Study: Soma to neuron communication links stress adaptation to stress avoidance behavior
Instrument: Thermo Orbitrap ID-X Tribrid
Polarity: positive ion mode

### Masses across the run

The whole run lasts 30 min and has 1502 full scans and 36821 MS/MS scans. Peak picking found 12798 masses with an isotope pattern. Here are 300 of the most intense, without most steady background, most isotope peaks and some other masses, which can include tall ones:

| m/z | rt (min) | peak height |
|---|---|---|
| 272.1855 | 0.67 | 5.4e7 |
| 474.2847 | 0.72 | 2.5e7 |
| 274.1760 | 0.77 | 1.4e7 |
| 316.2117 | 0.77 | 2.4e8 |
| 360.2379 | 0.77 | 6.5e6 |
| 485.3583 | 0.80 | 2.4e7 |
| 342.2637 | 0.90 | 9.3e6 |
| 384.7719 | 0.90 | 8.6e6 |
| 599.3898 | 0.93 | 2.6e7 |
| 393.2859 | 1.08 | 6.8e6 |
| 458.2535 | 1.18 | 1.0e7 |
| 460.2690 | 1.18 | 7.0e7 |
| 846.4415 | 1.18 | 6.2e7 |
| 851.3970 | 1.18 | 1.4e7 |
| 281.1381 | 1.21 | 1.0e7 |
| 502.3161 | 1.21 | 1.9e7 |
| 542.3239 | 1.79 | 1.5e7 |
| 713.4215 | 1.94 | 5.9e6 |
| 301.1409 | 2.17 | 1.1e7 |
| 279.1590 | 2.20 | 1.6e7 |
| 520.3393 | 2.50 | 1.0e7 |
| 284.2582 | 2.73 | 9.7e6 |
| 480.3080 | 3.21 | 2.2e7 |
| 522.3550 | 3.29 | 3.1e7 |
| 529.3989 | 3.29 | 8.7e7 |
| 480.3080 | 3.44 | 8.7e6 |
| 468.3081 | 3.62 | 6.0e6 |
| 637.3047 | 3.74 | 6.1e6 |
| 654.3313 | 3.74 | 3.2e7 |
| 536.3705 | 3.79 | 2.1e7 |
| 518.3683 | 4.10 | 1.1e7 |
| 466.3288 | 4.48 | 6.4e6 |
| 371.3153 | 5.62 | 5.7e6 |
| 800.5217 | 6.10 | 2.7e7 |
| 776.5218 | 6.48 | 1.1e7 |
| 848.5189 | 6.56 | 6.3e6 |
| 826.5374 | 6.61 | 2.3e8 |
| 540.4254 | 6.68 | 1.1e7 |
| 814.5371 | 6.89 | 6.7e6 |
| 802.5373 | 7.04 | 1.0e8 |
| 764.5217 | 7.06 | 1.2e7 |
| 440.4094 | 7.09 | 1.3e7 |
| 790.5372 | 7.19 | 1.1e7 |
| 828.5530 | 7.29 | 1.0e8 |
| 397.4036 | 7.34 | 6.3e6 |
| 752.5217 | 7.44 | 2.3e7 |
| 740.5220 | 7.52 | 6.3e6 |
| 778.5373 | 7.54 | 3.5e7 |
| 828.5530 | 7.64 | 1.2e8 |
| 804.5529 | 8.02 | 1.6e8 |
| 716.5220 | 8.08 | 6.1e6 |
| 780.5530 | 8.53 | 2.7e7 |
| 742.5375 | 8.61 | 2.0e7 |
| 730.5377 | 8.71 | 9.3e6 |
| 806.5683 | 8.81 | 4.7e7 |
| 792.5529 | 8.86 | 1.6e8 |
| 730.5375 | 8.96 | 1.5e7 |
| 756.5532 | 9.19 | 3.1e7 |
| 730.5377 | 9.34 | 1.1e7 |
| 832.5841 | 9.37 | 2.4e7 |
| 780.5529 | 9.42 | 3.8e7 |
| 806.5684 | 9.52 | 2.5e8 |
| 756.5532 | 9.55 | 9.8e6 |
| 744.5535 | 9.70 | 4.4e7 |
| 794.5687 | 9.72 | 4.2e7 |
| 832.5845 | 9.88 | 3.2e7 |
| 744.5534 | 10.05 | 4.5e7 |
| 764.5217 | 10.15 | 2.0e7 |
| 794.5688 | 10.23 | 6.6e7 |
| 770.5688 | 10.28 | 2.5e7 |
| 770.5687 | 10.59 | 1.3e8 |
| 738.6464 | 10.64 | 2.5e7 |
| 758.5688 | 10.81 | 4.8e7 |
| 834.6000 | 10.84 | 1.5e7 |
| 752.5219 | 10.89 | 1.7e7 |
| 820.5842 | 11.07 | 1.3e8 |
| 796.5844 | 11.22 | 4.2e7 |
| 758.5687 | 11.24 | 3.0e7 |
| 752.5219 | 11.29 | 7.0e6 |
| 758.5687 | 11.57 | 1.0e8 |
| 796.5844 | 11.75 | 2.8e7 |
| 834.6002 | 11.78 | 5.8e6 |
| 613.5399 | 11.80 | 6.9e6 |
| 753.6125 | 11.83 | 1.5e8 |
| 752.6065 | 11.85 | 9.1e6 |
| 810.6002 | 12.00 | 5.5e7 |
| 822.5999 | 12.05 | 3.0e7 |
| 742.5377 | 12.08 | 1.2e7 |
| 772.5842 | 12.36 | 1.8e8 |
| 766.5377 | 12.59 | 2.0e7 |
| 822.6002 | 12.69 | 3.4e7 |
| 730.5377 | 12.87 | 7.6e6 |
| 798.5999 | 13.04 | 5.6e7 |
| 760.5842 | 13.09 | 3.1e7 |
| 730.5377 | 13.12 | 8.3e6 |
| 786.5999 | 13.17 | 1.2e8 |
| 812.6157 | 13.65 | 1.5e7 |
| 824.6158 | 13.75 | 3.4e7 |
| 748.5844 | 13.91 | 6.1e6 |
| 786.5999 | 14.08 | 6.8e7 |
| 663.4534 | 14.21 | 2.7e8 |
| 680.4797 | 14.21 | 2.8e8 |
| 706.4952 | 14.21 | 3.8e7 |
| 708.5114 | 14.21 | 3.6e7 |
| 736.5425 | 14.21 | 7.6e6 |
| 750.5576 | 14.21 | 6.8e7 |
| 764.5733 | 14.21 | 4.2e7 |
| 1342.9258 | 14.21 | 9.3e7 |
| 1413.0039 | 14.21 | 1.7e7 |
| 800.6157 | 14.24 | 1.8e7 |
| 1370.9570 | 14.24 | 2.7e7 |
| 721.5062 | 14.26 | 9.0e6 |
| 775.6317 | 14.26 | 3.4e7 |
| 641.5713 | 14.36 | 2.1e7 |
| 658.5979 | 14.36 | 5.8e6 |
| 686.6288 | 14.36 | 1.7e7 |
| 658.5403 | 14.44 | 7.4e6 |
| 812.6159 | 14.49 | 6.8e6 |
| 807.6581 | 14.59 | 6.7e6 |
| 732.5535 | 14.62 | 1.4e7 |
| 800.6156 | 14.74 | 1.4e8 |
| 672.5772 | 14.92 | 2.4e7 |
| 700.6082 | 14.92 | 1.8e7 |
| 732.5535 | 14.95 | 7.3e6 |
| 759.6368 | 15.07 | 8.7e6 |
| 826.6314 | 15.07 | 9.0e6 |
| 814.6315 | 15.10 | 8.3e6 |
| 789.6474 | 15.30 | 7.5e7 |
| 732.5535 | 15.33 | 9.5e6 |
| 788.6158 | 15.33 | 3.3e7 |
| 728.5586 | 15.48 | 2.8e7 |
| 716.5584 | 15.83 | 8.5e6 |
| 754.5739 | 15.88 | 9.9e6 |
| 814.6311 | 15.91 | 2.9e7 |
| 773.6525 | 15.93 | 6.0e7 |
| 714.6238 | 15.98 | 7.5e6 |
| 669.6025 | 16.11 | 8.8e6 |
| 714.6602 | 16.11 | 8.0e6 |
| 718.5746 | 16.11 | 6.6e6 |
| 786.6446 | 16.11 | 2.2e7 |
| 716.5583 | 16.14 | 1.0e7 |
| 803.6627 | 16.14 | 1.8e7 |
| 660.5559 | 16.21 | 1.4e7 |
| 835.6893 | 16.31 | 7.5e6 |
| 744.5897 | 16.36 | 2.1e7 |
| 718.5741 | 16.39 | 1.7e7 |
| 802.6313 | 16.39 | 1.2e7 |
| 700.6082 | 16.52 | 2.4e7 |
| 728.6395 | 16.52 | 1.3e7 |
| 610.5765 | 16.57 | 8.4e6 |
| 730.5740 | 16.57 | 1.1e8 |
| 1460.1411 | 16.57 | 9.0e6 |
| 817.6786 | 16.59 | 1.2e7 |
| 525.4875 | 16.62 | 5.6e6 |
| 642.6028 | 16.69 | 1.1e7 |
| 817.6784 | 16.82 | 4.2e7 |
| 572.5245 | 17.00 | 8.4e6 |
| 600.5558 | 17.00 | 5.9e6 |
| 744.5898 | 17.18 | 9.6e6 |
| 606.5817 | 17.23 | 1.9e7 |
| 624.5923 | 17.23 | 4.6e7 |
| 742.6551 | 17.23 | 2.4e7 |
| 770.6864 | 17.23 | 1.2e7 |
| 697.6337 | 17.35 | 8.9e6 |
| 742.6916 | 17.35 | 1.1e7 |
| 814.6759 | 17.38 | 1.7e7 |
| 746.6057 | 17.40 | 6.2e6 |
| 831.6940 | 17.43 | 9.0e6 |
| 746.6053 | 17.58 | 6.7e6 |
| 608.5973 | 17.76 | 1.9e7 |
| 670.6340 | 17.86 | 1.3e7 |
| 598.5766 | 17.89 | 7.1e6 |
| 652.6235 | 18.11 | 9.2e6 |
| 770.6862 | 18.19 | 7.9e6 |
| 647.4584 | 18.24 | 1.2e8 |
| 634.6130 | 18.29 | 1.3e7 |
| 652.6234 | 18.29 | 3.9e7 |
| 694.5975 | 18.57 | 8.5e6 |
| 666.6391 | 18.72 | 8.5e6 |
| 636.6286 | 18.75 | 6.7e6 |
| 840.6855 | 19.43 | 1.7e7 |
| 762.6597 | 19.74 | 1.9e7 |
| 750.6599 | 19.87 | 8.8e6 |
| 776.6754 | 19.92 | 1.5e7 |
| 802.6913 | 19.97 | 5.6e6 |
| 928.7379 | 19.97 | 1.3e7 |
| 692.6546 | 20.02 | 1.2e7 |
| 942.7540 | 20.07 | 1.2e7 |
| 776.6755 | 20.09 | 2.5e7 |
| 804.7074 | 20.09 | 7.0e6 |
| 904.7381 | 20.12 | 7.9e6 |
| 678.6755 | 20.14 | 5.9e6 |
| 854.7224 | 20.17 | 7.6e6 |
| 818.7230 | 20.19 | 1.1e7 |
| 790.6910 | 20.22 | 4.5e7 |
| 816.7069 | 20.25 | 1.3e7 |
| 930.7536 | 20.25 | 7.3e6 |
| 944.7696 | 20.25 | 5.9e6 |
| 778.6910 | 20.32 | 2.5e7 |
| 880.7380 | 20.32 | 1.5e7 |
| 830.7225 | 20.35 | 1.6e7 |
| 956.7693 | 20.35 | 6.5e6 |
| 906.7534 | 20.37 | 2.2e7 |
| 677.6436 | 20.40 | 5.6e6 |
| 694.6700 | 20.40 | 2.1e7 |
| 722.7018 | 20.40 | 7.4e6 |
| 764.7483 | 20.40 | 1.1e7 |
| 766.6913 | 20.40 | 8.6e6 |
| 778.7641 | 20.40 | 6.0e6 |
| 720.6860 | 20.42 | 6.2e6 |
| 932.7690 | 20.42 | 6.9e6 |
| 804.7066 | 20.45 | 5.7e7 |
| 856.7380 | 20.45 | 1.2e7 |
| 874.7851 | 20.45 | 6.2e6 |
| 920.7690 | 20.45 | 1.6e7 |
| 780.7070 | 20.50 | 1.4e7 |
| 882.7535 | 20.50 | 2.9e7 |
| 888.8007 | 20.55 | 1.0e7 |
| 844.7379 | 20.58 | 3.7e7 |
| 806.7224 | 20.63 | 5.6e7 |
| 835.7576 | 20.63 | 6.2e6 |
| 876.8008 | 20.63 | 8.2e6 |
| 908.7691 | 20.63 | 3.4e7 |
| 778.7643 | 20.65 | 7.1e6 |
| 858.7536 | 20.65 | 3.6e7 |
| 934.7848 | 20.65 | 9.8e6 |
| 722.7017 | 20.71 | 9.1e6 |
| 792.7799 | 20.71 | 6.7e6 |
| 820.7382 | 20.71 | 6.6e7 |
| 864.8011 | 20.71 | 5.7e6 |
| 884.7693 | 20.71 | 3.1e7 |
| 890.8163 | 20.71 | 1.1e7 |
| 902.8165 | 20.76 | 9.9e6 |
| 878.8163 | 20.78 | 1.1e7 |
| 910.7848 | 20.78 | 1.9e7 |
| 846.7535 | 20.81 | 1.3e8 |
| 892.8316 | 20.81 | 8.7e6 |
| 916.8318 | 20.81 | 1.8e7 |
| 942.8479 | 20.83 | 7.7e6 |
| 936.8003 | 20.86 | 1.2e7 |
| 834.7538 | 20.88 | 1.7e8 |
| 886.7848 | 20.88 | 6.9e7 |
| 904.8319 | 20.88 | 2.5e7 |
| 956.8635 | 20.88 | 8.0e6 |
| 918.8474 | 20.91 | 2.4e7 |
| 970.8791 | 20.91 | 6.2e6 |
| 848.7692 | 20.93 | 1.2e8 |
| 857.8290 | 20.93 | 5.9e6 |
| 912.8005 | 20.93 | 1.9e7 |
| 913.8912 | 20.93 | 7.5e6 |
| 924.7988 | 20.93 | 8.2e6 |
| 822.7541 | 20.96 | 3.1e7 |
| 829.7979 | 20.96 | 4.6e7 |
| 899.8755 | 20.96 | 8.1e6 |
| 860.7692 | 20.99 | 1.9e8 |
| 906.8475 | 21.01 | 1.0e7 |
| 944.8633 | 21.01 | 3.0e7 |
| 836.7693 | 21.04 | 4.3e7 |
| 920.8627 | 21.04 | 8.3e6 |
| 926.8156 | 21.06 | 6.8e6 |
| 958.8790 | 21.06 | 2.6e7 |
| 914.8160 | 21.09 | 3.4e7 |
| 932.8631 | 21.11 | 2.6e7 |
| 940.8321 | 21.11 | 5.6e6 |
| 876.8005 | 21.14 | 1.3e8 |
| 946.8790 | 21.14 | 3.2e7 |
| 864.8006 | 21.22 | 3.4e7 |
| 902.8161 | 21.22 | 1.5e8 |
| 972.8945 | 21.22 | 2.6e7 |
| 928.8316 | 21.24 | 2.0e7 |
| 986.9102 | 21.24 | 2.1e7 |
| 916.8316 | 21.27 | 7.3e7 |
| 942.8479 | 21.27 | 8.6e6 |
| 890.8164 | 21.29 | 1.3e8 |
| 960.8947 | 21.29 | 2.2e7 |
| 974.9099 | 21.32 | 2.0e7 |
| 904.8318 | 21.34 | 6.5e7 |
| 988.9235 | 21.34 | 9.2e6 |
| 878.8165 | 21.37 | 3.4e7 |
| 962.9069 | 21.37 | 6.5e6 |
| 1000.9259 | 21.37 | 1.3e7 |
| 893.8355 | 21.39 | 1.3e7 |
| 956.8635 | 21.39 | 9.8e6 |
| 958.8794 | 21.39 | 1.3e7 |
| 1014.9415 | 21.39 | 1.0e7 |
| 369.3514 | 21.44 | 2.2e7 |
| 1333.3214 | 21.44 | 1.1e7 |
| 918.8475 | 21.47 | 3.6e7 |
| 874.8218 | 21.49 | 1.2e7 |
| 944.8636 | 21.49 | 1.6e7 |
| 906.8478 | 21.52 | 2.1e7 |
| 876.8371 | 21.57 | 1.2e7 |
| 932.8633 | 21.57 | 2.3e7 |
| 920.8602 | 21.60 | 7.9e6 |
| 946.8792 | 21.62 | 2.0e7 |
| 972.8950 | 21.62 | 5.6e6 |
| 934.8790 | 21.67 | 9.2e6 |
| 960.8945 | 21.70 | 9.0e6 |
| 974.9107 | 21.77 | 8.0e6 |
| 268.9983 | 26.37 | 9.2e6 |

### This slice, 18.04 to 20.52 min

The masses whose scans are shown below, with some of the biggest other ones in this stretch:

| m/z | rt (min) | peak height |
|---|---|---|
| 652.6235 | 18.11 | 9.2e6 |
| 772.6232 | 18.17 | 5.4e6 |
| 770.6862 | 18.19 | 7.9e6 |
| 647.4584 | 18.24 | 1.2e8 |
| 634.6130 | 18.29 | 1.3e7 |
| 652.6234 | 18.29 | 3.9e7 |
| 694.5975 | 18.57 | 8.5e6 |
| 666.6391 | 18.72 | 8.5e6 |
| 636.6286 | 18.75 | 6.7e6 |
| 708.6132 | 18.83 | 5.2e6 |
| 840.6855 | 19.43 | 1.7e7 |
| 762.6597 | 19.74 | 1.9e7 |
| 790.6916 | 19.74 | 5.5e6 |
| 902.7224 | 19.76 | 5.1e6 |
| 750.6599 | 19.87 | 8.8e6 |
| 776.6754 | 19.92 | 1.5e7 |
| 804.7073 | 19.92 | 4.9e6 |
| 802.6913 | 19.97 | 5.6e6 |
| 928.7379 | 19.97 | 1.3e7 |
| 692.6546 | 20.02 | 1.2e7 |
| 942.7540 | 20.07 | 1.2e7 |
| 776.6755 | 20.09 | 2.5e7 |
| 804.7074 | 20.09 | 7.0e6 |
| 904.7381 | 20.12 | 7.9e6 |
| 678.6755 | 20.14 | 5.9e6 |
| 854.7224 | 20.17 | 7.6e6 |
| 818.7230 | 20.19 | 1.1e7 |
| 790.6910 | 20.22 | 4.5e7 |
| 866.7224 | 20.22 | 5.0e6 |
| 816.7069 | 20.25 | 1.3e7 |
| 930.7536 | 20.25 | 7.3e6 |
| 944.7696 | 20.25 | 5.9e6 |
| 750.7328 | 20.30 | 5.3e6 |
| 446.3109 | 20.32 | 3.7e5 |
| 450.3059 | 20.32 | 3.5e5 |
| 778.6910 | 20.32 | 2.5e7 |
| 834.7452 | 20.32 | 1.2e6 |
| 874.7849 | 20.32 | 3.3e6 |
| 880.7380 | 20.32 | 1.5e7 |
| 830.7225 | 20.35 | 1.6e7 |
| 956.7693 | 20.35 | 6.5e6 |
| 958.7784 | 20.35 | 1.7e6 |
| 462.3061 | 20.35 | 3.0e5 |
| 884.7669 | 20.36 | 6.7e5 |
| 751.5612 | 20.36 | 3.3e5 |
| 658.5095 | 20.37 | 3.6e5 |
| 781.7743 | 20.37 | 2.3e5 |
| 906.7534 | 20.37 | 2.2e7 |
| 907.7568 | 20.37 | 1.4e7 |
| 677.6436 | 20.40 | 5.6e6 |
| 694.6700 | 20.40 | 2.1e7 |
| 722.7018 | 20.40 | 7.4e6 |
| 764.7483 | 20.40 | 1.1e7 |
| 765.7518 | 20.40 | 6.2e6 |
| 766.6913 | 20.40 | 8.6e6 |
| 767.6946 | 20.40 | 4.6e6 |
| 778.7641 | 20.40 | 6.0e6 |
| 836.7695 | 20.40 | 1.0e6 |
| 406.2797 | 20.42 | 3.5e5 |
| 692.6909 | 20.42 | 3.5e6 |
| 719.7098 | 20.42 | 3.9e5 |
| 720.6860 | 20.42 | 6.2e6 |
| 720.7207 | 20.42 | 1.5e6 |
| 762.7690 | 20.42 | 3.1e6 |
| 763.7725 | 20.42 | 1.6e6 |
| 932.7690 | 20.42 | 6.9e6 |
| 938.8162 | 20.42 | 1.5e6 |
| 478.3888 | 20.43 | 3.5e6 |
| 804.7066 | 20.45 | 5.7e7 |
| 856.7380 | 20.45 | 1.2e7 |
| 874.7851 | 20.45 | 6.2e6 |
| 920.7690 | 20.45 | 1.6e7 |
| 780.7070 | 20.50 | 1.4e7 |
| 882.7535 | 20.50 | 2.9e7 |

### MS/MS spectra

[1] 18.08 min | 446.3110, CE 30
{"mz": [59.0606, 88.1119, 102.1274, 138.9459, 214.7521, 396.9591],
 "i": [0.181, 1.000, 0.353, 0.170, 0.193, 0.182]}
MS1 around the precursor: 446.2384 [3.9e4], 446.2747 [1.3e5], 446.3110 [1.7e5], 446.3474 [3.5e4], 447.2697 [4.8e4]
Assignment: By mass alone: 102.1274 C6H16N+, 88.1119 C5H14N+, 59.0606 C2H7N2+. The spectrum may be mixed.

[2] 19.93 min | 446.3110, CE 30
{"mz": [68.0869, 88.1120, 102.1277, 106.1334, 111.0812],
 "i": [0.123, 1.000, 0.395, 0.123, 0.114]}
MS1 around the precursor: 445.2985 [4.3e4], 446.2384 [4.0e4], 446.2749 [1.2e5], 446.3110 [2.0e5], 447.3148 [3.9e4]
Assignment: Ranked ion formulas (unconfirmed): C23H44NO7+, score 0.64. Under C23H44NO7+: assigned product ions: 102.1277 C6H16N+, 88.1120 C5H14N+.

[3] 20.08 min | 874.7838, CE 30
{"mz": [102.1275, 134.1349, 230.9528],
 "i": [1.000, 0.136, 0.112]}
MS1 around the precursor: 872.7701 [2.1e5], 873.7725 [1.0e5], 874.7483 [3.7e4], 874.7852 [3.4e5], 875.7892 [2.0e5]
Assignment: Ion formula probably C55H104NO6+. Class: Glycerolipids. This scan alone may not settle the call.

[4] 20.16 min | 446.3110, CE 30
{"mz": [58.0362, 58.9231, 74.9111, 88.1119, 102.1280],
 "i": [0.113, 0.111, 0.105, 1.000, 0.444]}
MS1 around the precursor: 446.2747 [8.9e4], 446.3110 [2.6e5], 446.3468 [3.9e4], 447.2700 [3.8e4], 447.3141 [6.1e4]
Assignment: Ranked ion formulas (unconfirmed): C23H44NO7+, score 0.73. Under C23H44NO7+: fragment formulas: 102.1280 C6H16N+, 88.1119 C5H14N+.

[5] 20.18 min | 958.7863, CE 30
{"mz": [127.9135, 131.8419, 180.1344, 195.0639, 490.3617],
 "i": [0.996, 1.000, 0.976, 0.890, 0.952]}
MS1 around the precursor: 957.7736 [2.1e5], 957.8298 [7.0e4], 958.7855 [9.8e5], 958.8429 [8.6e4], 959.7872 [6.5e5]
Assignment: Ion formula probably C62H104NO6+. This scan alone may not settle the call. Much of the strong signal is not assigned to this ion.

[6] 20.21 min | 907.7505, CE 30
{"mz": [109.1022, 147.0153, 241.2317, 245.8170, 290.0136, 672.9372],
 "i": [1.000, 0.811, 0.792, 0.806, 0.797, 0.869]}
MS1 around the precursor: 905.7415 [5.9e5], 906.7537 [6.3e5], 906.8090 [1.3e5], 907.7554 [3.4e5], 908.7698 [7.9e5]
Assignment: Composition C57H99N2O6+; not identified further. This ion alone may not settle the call. Much of the strong signal is not assigned to this ion.

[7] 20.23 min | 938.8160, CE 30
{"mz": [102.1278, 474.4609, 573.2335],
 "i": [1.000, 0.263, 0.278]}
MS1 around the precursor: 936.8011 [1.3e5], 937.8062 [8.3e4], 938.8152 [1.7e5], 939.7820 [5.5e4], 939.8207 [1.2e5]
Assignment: Ion formula probably C60H108NO6+.

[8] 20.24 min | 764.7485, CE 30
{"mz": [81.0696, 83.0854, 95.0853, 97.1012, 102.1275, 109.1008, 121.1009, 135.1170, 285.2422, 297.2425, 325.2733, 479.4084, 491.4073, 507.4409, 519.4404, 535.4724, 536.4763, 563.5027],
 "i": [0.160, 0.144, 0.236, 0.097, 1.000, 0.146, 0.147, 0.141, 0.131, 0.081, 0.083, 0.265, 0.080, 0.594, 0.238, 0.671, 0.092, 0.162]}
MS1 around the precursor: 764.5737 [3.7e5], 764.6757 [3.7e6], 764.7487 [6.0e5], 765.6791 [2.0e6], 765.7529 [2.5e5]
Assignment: Ion formula probably C49H98NO4+. The spectrum may be mixed.
Assigned peaks:
81.0696 C6H9+
83.0854 C6H11+
95.0853 C7H11+
97.1012 C7H13+
109.1008 C8H13+
121.1009 C9H13+
135.1170 C10H15+
285.2422 C17H33O3+
297.2425 C18H33O3+
325.2733 C20H37O3+

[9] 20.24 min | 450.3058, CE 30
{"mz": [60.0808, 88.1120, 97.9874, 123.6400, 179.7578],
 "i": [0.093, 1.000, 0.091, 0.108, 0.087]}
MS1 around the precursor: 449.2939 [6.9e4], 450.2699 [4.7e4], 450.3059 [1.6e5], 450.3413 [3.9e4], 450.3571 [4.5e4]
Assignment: Ion formula probably C22H44NO8+. This ion alone may not settle the call.
Assigned peaks:
60.0808 C3H10N+
88.1120 C5H14N+
97.9874 C3NO3+

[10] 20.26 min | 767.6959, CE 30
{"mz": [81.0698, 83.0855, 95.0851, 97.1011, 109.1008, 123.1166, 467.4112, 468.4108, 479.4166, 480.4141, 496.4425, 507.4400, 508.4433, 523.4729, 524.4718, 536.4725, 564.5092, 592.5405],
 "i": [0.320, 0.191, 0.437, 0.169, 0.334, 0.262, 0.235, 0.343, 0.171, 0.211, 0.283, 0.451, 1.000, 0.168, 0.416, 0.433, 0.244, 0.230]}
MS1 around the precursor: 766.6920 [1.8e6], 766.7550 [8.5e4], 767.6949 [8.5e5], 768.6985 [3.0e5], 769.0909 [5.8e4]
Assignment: Composition C47H92NO6+; not identified further. What was isolated is the M+1 isotope of that ion.

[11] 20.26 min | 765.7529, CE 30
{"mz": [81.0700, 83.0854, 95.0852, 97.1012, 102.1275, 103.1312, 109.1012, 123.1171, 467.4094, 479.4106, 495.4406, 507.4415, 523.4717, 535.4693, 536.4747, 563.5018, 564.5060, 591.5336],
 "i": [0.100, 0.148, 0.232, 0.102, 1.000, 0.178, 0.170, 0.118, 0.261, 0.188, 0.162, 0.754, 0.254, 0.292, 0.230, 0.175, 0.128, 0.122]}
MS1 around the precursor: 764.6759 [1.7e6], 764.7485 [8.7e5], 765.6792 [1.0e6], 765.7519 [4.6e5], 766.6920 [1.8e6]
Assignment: By mass alone: 109.1012 C8H13+, 102.1275 C6H16N+, 97.1012 C7H13+, 95.0852 C7H11+, 83.0854 C6H11+, 81.0700 C6H9+. The spectrum may be mixed.

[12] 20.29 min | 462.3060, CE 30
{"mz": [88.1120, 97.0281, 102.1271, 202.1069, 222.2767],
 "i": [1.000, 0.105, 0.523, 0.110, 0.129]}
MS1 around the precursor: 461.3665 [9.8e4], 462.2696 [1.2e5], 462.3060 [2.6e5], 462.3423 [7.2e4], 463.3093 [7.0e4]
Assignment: Ranked ion formulas (unconfirmed): C23H44NO8+, score 0.87. Under C23H44NO8+: fragments: 202.1069 C9H16NO4+, 97.0281 C5H5O2+.

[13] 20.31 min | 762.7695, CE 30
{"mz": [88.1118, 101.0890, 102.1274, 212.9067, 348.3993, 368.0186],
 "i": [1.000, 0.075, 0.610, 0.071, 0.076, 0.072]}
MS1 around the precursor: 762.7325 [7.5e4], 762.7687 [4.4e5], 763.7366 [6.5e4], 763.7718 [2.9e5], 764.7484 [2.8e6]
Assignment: Ion formula probably C50H100NO3+. This scan alone may not settle the call.
Assigned peaks:
88.1118 C5H14N+
102.1274 C6H16N+

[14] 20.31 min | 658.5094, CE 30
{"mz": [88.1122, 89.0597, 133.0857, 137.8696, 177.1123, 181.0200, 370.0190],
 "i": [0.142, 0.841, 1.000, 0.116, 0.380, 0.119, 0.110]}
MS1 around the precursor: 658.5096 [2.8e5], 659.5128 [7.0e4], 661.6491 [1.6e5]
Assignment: C33H72NO11+; most likely C33H68O11 as [M+NH4]+. No structure assigned. Class: Organooxygen compounds.
Assigned peaks:
89.0597 C4H9O2+
133.0857 C6H13O3+
177.1123 C8H17O4+
Ranked candidates for C33H68O11 [M+NH4]+:
C13-Alcohol-10-ethoxylate, CCCCCCCCCCCCCOCCOCCOCCOCCOCCOCCOCCOCCOCCOCCO 0.23
CCCCCCCCCCCC(C)OCCOCCOCCOCCOCCOCCOCCOCCOCCOCCO 0.20
CC(C)CCCCCCCCCCOCCOCCOCCOCCOCCOCCOCCOCCOCCOCCO 0.05
not listed 0.52

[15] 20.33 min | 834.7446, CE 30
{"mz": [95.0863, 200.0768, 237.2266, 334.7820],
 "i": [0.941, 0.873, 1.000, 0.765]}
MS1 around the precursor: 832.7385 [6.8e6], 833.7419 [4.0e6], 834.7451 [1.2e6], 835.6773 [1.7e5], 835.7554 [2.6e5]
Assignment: Ion formula probably C52H98NO6+. What was isolated is the M+2 isotope of that ion.

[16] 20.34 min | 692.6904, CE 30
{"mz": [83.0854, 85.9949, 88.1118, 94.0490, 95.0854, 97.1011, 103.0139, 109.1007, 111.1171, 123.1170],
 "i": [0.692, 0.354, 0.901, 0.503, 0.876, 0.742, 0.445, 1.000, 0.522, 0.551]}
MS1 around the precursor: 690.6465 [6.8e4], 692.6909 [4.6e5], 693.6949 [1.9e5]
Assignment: Ion formula probably C45H90NO3+.
Assigned peaks:
83.0854 C6H11+
95.0854 C7H11+
97.1011 C7H13+
109.1007 C8H13+
111.1171 C8H15+
123.1170 C9H15+

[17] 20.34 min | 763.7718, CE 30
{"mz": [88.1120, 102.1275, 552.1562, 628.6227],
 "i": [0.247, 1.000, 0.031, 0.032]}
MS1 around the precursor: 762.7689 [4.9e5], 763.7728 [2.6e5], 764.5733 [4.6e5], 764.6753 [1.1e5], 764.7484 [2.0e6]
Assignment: Ion formula probably C50H100NO3+. What was isolated is the M+1 isotope of that ion.

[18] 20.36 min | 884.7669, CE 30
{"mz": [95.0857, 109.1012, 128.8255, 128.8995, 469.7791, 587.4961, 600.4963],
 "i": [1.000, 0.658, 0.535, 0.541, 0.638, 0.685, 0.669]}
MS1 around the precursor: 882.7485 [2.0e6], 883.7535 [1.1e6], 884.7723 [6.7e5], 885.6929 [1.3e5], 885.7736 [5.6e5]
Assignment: Composition C56H102NO6+; not identified further. This scan alone may not settle the call.

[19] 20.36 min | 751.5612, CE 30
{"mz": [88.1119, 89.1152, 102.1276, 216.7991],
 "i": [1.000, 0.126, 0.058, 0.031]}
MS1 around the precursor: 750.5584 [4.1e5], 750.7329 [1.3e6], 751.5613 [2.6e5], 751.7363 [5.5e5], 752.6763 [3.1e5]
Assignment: By mass alone: 102.1276 C6H16N+, 88.1119 C5H14N+. The spectrum may be mixed.

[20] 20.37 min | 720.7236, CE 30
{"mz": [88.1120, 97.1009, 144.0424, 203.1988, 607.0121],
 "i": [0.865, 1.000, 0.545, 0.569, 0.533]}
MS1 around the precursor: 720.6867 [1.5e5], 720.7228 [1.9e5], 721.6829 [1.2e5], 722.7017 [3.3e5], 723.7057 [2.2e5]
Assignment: Likely the lipid Cer 47:0;O3 (C47H95NO4, [M+H-H2O]+). This scan alone may not settle the call.
Assigned peaks:
88.1120 C5H14N+
97.1009 C7H13+

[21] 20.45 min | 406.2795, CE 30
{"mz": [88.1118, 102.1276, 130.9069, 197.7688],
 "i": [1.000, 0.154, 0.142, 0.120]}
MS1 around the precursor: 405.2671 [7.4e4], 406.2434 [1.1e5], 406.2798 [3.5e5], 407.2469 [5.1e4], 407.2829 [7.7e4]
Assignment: Ion formula probably C20H40NO7+. This ion alone may not settle the call.
Assigned peaks:
88.1118 C5H14N+
102.1276 C6H16N+

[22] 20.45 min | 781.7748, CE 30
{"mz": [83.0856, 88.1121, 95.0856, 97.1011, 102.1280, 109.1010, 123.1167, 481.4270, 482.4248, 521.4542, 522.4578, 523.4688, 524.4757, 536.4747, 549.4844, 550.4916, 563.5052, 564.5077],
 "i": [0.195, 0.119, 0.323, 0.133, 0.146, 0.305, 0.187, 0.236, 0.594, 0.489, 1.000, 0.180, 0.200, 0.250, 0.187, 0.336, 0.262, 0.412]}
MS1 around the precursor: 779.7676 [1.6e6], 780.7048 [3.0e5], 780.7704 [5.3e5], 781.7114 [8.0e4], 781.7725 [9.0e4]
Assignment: By mass alone: 123.1167 C9H15+, 109.1010 C8H13+, 97.1011 C7H13+, 95.0856 C7H11+, 88.1121 C5H14N+, 83.0856 C6H11+.

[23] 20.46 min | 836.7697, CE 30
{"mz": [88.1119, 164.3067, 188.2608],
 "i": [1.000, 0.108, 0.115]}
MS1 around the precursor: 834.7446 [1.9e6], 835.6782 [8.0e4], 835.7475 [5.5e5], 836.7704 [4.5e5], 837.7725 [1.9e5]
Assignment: Ion formula probably C52H102NO6+. This scan alone may not settle the call.

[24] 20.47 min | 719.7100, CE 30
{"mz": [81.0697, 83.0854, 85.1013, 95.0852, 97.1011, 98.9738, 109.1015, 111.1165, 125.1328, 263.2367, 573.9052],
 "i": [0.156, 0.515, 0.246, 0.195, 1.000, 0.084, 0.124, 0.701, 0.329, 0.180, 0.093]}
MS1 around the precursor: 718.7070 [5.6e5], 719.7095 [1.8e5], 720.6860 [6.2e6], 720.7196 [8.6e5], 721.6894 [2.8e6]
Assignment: By mass alone: 111.1165 C8H15+, 97.1011 C7H13+, 95.0852 C7H11+, 85.1013 C6H13+, 83.0854 C6H11+, 81.0697 C6H9+.

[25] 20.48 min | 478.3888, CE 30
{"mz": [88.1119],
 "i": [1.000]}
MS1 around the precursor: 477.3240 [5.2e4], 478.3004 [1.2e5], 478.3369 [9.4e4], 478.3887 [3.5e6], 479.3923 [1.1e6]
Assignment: Composition C29H52NO4+; not identified further.
Assigned peaks:
88.1119 C5H14N+

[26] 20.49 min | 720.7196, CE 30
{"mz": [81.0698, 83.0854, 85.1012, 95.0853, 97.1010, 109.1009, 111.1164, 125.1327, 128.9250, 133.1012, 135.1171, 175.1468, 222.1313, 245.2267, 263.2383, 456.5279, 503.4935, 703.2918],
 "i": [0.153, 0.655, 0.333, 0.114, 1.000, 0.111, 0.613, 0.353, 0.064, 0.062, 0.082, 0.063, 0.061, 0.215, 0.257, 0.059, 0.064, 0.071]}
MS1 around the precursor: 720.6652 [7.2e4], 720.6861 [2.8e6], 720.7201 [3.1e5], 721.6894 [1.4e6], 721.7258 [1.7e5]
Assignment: A weak lead: Cer 47:0;O3, C47H95NO4, [M+H-H2O]+. This scan alone may not settle the call. The spectrum may be mixed.
Assigned peaks:
81.0698 C6H9+
83.0854 C6H11+
85.1012 C6H13+
95.0853 C7H11+
97.1010 C7H13+
109.1009 C8H13+
111.1164 C8H15+
125.1327 C9H17+
133.1012 C10H13+
135.1171 C10H15+
175.1468 C13H19+
245.2267 C18H29+

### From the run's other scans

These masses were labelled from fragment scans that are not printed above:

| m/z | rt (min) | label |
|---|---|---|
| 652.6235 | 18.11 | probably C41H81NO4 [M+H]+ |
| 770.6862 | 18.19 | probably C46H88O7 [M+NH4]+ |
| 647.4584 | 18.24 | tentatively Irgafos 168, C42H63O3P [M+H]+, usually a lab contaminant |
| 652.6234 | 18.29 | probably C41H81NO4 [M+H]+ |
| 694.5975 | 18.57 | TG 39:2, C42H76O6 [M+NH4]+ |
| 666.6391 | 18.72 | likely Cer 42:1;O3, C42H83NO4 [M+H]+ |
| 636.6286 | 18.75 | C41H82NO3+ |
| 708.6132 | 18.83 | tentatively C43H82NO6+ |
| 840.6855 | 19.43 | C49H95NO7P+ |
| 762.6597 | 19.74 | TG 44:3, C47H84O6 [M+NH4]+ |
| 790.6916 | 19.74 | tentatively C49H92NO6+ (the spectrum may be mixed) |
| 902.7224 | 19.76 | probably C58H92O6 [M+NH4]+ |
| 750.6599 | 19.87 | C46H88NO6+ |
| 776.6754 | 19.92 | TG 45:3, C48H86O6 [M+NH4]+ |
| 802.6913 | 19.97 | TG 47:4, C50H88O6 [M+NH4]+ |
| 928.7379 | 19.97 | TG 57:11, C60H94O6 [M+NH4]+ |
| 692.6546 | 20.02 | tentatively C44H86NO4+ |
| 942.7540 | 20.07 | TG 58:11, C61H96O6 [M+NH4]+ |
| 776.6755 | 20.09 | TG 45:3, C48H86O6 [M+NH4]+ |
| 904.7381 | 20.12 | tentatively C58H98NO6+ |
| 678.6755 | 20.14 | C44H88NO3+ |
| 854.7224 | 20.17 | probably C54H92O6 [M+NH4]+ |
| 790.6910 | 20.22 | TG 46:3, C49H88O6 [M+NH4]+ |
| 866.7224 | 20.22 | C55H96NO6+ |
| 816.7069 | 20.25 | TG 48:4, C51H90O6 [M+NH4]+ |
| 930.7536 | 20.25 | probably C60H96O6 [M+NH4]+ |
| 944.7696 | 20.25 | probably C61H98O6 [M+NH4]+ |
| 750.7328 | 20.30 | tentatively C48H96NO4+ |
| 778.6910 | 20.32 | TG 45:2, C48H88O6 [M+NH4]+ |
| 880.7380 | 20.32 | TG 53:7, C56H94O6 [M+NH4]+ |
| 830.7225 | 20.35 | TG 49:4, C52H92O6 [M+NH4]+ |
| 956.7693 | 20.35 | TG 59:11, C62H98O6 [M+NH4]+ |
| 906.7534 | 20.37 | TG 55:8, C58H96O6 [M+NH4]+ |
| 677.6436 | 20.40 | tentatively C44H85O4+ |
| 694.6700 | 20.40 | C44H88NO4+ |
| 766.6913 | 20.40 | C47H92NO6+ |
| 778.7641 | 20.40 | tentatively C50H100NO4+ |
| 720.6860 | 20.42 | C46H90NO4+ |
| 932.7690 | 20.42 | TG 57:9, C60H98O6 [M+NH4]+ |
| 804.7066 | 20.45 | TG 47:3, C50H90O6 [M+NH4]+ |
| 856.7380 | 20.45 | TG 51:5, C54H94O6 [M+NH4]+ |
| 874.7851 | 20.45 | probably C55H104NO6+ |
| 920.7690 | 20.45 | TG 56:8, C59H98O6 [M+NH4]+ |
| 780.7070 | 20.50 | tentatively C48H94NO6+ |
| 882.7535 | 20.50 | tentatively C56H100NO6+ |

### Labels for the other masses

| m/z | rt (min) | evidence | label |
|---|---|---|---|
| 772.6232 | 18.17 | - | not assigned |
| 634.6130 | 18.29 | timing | probably [M+H-H2O]+ of the molecule that gives 652.6234 (C41H81NO4) |
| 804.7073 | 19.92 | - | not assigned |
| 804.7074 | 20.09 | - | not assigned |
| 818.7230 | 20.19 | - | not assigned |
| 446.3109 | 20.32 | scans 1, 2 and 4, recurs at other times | not assigned (perhaps background, or a peak's tail) |
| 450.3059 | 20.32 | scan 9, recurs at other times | tentatively C22H44NO8+ (perhaps background, or a peak's tail) |
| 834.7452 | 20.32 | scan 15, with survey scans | probably an isotope peak of 832.7379 |
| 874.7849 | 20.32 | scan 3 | tentatively C55H104NO6+ |
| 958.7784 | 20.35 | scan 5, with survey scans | probably an isotope peak of 956.7693, and not the ion that its scan alone suggests |
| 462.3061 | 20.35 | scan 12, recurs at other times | not assigned (perhaps background, or a peak's tail) |
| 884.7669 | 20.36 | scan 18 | probably C56H102NO6+ |
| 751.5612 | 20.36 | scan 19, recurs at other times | not assigned (perhaps background, or a peak's tail) |
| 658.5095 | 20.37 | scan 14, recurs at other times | probably C33H68O11 [M+NH4]+ (perhaps background, or a peak's tail) |
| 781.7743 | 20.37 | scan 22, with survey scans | probably an isotope peak of 778.7641 |
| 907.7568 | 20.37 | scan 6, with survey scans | probably an isotope peak of 906.7534, and not the ion that its scan alone suggests |
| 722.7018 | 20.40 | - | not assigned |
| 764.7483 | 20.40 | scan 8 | tentatively C49H98NO4+ (the spectrum may be mixed) |
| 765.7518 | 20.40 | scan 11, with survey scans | probably an isotope peak of 764.7483 |
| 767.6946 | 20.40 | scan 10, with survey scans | probably an isotope peak of 766.6913 |
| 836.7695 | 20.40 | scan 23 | tentatively C52H102NO6+ |
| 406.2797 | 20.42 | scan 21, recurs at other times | tentatively C20H40NO7+ (perhaps background, or a peak's tail) |
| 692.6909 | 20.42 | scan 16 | tentatively C45H90NO3+ |
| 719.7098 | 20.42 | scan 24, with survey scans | probably an isotope peak of 718.7071 |
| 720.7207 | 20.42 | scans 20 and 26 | likely Cer 47:0;O3, C47H95NO4 [M+H-H2O]+ |
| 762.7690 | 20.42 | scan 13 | tentatively C50H100NO3+ |
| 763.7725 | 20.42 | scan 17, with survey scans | probably an isotope peak of 762.7690 |
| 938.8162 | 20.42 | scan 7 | tentatively C60H108NO6+ |
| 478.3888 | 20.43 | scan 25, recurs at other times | C29H52NO4+ (perhaps background, or a peak's tail) |

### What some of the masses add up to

- At 18.29 min, 2 masses probably come from one molecule, C41H81NO4: 652.6234 [M+H]+ and 634.6130 [M+H-H2O]+.